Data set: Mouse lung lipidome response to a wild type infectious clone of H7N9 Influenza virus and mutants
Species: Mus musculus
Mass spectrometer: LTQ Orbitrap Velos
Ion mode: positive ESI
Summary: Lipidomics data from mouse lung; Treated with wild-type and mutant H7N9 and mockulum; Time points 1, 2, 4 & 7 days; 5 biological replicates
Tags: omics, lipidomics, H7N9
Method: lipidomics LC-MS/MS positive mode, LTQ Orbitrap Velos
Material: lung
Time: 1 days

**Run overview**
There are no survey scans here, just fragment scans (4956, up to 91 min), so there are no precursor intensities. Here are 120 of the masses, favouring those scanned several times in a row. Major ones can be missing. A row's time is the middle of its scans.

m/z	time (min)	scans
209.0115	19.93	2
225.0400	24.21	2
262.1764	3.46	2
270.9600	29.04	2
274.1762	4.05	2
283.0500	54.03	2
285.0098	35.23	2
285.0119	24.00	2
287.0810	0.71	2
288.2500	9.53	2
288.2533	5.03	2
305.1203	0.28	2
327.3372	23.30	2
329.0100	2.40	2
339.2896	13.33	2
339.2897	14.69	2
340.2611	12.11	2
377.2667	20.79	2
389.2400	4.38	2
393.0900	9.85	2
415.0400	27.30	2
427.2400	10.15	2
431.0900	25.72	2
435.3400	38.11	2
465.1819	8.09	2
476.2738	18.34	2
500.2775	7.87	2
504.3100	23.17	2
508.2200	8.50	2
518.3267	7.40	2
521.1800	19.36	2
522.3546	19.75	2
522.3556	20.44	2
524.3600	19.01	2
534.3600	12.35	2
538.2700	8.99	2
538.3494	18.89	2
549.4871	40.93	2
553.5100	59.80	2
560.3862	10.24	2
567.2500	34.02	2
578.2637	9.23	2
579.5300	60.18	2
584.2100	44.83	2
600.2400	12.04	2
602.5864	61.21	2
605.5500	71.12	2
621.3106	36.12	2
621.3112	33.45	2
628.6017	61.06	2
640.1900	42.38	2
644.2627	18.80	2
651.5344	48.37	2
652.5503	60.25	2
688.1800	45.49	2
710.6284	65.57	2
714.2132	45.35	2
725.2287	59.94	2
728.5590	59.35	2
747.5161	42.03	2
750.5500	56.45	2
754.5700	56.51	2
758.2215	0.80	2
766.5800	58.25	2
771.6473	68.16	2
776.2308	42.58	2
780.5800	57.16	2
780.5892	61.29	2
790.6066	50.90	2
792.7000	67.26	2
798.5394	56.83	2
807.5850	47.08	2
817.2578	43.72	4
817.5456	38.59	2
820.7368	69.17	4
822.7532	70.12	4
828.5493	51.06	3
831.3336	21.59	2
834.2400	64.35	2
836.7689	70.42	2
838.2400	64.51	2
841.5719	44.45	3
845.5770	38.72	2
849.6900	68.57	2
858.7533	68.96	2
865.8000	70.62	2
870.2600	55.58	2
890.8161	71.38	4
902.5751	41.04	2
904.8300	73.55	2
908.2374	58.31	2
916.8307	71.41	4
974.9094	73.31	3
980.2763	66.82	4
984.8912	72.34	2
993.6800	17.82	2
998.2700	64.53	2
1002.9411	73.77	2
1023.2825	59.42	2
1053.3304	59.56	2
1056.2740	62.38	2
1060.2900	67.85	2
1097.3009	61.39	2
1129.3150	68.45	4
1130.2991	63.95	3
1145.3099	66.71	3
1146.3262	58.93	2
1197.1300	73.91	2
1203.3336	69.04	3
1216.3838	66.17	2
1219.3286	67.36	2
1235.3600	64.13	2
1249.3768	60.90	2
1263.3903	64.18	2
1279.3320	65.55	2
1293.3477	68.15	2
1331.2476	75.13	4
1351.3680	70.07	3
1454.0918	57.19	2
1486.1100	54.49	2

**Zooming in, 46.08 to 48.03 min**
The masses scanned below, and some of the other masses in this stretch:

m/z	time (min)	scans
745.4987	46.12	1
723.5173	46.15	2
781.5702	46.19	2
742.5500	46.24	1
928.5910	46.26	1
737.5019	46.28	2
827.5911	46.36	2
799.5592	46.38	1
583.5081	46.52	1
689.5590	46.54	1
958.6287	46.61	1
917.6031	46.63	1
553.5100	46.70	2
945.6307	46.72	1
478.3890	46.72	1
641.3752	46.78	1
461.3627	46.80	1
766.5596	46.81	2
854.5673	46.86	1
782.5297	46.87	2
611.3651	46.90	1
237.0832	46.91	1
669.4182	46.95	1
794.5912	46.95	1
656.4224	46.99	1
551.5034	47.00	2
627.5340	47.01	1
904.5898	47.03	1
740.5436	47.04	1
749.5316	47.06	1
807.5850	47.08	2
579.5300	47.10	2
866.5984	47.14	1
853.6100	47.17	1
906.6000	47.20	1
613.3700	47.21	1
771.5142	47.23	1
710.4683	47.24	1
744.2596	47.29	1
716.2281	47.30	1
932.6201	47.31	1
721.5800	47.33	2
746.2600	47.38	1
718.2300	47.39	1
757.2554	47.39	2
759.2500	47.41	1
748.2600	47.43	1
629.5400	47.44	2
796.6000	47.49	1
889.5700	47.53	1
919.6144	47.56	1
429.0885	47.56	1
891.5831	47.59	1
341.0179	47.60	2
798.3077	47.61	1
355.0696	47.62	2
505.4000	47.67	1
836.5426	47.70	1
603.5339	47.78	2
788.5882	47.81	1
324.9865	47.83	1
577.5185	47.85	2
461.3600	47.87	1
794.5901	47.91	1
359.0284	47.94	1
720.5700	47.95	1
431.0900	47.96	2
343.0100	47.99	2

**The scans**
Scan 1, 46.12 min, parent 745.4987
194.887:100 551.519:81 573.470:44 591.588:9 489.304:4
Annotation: Best ion formula, uncertain: C38H75NaO10P+. Confidence 0.71. Class: Glycerophospholipids. This scan alone may not settle the call.
Annotated peaks:
- 573.470 = C33H65O7+

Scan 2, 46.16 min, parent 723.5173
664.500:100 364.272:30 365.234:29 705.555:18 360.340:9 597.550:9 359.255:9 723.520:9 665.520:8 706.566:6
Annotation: Best ion formula, uncertain: C38H76O10P+. This ion alone may not settle the call.

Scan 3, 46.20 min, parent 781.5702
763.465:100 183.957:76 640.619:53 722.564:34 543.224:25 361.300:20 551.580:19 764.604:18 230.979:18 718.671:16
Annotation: Best ion formula, uncertain: C40H82N2O10P+. This scan alone may not settle the call.

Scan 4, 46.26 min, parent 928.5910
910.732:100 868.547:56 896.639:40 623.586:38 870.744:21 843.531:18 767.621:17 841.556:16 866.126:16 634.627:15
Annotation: Best ion formula, uncertain: C49H87NO13P+.

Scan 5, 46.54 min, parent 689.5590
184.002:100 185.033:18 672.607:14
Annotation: Best ion formula, uncertain: C38H78N2O6P+. This scan alone may not settle the call.

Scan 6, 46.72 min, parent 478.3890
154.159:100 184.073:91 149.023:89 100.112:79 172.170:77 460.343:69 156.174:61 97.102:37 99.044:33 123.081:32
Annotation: Small ions: 172.170 C10H22NO+, 156.174 C10H22N+, 154.159 C10H20N+, 123.081 C8H11O+, 100.112 C6H14N+, 99.044 C5H7O2+, 97.102 C7H13+. No formula scored well. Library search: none.

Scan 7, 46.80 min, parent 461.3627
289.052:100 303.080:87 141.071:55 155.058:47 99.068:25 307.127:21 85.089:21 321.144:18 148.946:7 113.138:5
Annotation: Best ion formula, uncertain: C29H49O4+. This ion alone may not settle the call. Some main peaks are unassigned, so the spectrum may be mixed.

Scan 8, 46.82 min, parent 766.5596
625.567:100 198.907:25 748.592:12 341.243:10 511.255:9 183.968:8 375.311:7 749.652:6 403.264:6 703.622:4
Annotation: Best ion formula, uncertain: C40H81NO10P+. Confidence 0.62.
Annotated peaks:
- 375.311 = C21H43O5+
- 403.264 = C28H35O2+
- 625.567 = C39H78O3P+

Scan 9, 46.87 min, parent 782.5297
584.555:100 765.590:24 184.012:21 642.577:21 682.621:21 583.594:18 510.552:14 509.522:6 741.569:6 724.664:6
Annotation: Best ion formula, uncertain: C43H77NO9P+. This scan alone may not settle the call.

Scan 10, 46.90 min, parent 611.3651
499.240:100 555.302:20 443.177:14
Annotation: Best ion formula, uncertain: C40H52O3P+. Confidence 0.66.
Chance of each structure for C40H51O3P [M+H]+:
- CC(C)(C)c1ccc(OP(Oc2ccc(-c3ccccc3)cc2)Oc2ccc(C(C)(C)C)cc2C(C)(C)C)c(C(C)(C)C)c1 (in silico) (0.10)
- something else (0.90)
Annotated peaks:
- 443.177 = C28H28O3P+
- 499.240 = C32H36O3P+
- 555.302 = C36H44O3P+ loss of C4H8

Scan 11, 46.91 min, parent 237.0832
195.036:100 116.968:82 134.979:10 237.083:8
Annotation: Likely inorganic or metal-containing ion. Confidence 0.93.

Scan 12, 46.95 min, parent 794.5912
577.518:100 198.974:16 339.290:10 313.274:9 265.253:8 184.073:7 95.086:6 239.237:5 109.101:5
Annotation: Best ion formula, uncertain: C42H85NO10P+.
Annotated peaks:
- 95.086 = C7H11+
- 109.101 = C8H13+
- 184.073 = C5H15NO4P+
- 239.237 = C16H31O+
- 265.253 = C18H33O+
- 313.274 = C19H37O3+
- 339.290 = C21H39O3+
- 577.518 = C37H69O4+

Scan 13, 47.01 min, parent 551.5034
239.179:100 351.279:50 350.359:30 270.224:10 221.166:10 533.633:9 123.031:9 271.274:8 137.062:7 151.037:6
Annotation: Composition C35H67O4+; not identified further. This scan alone may not settle the call. Confidence 0.98.
Annotated peaks:
- 239.179 = C18H23+

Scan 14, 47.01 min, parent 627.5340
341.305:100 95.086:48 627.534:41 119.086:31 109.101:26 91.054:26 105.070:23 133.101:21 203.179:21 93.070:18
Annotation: Best ion formula, uncertain: C41H71O4+.
Annotated peaks:
- 91.054 = C7H7+
- 93.070 = C7H9+
- 95.086 = C7H11+
- 105.070 = C8H9+
- 109.101 = C8H13+
- 119.086 = C9H11+
- 133.101 = C10H13+
- 203.179 = C15H23+
- 341.305 = C21H41O3+
- 627.534 = C41H71O4+ (precursor)

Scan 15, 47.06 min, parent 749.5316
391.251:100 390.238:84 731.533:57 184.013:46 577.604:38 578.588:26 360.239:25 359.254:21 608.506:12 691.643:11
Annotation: Best ion formula, uncertain: C40H78O10P+. This scan alone may not settle the call.

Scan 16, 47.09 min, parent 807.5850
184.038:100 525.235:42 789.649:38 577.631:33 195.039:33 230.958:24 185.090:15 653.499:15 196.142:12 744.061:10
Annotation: Likely the lipid PC 34:2;O2 (C42H80NO10P, [M+NH4]+). This scan alone may not settle the call. Confidence 0.74.
Annotated peaks:
- 184.038 = C4H11NO5P+
- 195.039 = C8H7N2O4+
- 577.631 = C40H81O+

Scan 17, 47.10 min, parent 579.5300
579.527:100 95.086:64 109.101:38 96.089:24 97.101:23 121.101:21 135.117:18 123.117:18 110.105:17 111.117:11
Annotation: Small ions: 135.117 C10H15+, 123.117 C9H15+, 121.101 C9H13+, 111.117 C8H15+, 109.101 C8H13+, 97.101 C7H13+, 95.086 C7H11+. No formula scored well. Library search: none.

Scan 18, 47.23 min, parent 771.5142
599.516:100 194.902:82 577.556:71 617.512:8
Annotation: Best ion formula, uncertain: C42H76O10P+.
Annotated peaks:
- 577.556 = C38H73O3+
- 599.516 = C36H72O4P+
- 617.512 = C39H69O5+

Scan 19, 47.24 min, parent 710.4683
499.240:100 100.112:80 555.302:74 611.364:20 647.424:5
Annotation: Small ions: 100.112 C6H14N+. Ranked ion formulas (unconfirmed): C35H68NO13+, score 0.48. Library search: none.

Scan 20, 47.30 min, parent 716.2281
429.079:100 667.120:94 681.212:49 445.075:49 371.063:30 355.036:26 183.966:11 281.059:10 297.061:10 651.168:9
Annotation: Likely siloxane background ion. This scan alone may not settle the call. Confidence 0.93.

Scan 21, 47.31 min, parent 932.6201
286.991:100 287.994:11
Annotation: A weak lead: PI 40:4, C49H87O13P, [M+NH4]+. This scan alone may not settle the call. Confidence 0.68.

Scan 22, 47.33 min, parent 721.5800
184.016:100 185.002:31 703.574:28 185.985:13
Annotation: A weak lead: SM 34:0;O3, C39H81N2O7P, [M+H]+. This scan alone may not settle the call. Confidence 0.65.
Annotated peaks:
- 184.016 = C7H7NO3P+
- 703.574 = C39H80N2O6P+ loss of H2O

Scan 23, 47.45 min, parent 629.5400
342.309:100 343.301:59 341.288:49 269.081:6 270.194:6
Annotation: Best ion formula, uncertain: C41H71O4+. The selected precursor is its M+2 isotope peak.

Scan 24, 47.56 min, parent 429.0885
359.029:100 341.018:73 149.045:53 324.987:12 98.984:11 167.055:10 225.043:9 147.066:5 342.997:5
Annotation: Likely siloxane background ion. Confidence 0.95.

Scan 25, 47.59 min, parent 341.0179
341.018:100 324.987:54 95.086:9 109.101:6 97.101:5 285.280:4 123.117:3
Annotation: Small ions: 123.117 C9H15+, 109.101 C8H13+, 97.101 C7H13+, 95.086 C7H11+. No formula scored well. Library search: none.

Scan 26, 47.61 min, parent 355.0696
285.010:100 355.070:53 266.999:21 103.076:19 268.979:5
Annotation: Likely siloxane background ion. Confidence 0.95.

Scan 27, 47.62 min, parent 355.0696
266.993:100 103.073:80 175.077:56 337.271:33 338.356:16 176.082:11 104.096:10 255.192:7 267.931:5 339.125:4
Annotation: Likely siloxane background ion. This scan alone may not settle the call. Confidence 0.93.

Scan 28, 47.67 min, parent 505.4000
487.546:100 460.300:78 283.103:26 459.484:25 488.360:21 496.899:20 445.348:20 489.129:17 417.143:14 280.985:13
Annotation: Best ion formula, uncertain: C30H53N2O4+. This scan alone may not settle the call. Some main peaks are unassigned, so the spectrum may be mixed.

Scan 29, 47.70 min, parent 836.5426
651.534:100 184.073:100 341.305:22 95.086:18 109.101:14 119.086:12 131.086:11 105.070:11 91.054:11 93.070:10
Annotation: Level 3: PS 40:6 | C46H78NO10P | [M+H]+.
Annotated peaks:
- 91.054 = C7H7+
- 93.070 = C7H9+
- 95.086 = C7H11+
- 105.070 = C8H9+
- 109.101 = C8H13+
- 119.086 = C9H11+
- 131.086 = C10H11+
- 341.305 = C21H41O3+

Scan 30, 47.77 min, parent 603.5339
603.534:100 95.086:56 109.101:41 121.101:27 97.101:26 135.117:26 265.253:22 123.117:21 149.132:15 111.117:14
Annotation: Likely formula C39H72O5 ([M+H-H2O]+, ion C39H71O4+). Confidence 0.91. Class: Glycerolipids.
Annotated peaks:
- 95.086 = C7H11+
- 97.101 = C7H13+
- 109.101 = C8H13+
- 111.117 = C8H15+
- 121.101 = C9H13+
- 123.117 = C9H15+
- 135.117 = C10H15+
- 149.132 = C11H17+
- 265.253 = C18H33O+
- 603.534 = C39H71O4+ (precursor)

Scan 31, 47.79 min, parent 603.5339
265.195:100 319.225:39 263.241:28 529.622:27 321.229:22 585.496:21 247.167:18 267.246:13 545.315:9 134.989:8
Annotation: Composition C39H71O4+; not identified further. This scan alone may not settle the call.

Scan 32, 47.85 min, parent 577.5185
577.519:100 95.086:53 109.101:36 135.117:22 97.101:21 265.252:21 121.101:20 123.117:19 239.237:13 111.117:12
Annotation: Composition C37H69O4+; not identified further. Confidence 1.00.
Annotated peaks:
- 95.086 = C7H11+
- 97.101 = C7H13+
- 109.101 = C8H13+
- 111.117 = C8H15+
- 121.101 = C9H13+
- 123.117 = C9H15+
- 135.117 = C10H15+
- 239.237 = C16H31O+
- 265.252 = C18H33O+
- 577.519 = C37H69O4+ (precursor)

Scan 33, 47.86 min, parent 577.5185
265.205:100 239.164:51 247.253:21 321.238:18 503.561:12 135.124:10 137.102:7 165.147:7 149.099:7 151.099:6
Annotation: Composition C37H69O4+; not identified further. This scan alone may not settle the call.

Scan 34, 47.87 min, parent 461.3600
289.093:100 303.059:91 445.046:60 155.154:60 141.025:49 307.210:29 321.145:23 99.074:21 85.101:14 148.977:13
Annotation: Best ion formula, uncertain: C29H49O4+. This scan alone may not settle the call. Some main peaks are unassigned, so the spectrum may be mixed.

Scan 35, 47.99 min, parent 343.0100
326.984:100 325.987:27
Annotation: Likely inorganic or metal-containing ion. Confidence 0.80.

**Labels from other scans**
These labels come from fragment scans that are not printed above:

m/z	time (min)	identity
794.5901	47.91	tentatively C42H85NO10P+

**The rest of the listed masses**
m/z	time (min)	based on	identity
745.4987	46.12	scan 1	tentatively C38H75NaO10P+
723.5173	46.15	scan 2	tentatively C38H76O10P+
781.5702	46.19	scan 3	tentatively C40H82N2O10P+
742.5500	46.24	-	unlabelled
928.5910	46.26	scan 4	tentatively C49H87NO13P+
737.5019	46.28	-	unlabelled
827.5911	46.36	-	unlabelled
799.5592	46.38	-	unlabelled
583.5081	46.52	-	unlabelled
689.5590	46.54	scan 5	tentatively C38H78N2O6P+
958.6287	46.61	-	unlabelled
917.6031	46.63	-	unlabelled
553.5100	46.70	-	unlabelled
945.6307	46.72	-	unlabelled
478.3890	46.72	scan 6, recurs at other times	unlabelled (perhaps background, or a peak's tail)
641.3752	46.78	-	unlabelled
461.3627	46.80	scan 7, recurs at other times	tentatively C29H49O4+ (the spectrum may be mixed) (perhaps background, or a peak's tail)
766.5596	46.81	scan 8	tentatively C40H81NO10P+
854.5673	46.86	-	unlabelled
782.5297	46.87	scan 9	tentatively C43H77NO9P+
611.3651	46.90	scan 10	tentatively C40H52O3P+
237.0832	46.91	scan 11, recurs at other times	probably an inorganic or metal-containing ion (perhaps background, or a peak's tail)
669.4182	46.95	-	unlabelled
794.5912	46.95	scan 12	tentatively C42H85NO10P+
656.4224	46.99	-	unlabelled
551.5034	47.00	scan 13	probably C35H67O4+
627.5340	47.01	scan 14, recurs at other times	tentatively C41H71O4+ (perhaps background, or a peak's tail)
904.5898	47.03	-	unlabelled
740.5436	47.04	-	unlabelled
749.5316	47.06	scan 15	tentatively C40H78O10P+
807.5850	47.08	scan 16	likely PC 34:2;O2, C42H80NO10P [M+NH4]+
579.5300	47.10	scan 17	unlabelled
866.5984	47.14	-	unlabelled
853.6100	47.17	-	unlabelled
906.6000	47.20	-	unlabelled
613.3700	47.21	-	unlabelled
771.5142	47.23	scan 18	tentatively C42H76O10P+
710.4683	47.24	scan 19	unlabelled
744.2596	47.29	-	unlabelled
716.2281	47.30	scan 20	probably a siloxane background ion
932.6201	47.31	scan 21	tentatively PI 40:4, C49H87O13P [M+NH4]+
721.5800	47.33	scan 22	tentatively SM 34:0;O3, C39H81N2O7P [M+H]+
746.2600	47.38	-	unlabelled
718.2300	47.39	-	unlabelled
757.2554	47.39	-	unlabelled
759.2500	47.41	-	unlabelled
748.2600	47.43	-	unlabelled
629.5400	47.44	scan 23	perhaps an isotope peak of C41H71O4+
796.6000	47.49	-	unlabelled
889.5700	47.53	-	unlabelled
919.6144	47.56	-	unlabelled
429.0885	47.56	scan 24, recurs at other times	probably a siloxane background ion (perhaps background, or a peak's tail)
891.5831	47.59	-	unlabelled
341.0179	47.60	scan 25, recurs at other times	unlabelled (perhaps background, or a peak's tail)
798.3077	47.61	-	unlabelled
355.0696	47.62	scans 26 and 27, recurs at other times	probably a siloxane background ion (perhaps background, or a peak's tail)
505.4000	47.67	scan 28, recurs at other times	tentatively C30H53N2O4+ (the spectrum may be mixed) (perhaps background, or a peak's tail)
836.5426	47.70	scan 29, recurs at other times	PS 40:6, C46H78NO10P [M+H]+ (perhaps background, or a peak's tail)
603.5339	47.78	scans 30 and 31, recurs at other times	probably C39H72O5 [M+H-H2O]+ (perhaps background, or a peak's tail)
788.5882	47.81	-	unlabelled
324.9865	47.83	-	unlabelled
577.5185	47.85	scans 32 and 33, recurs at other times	C37H69O4+ (perhaps background, or a peak's tail)
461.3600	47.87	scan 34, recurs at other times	tentatively C29H49O4+ (the spectrum may be mixed) (perhaps background, or a peak's tail)
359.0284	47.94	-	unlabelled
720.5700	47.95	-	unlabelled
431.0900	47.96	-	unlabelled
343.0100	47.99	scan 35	probably an inorganic or metal-containing ion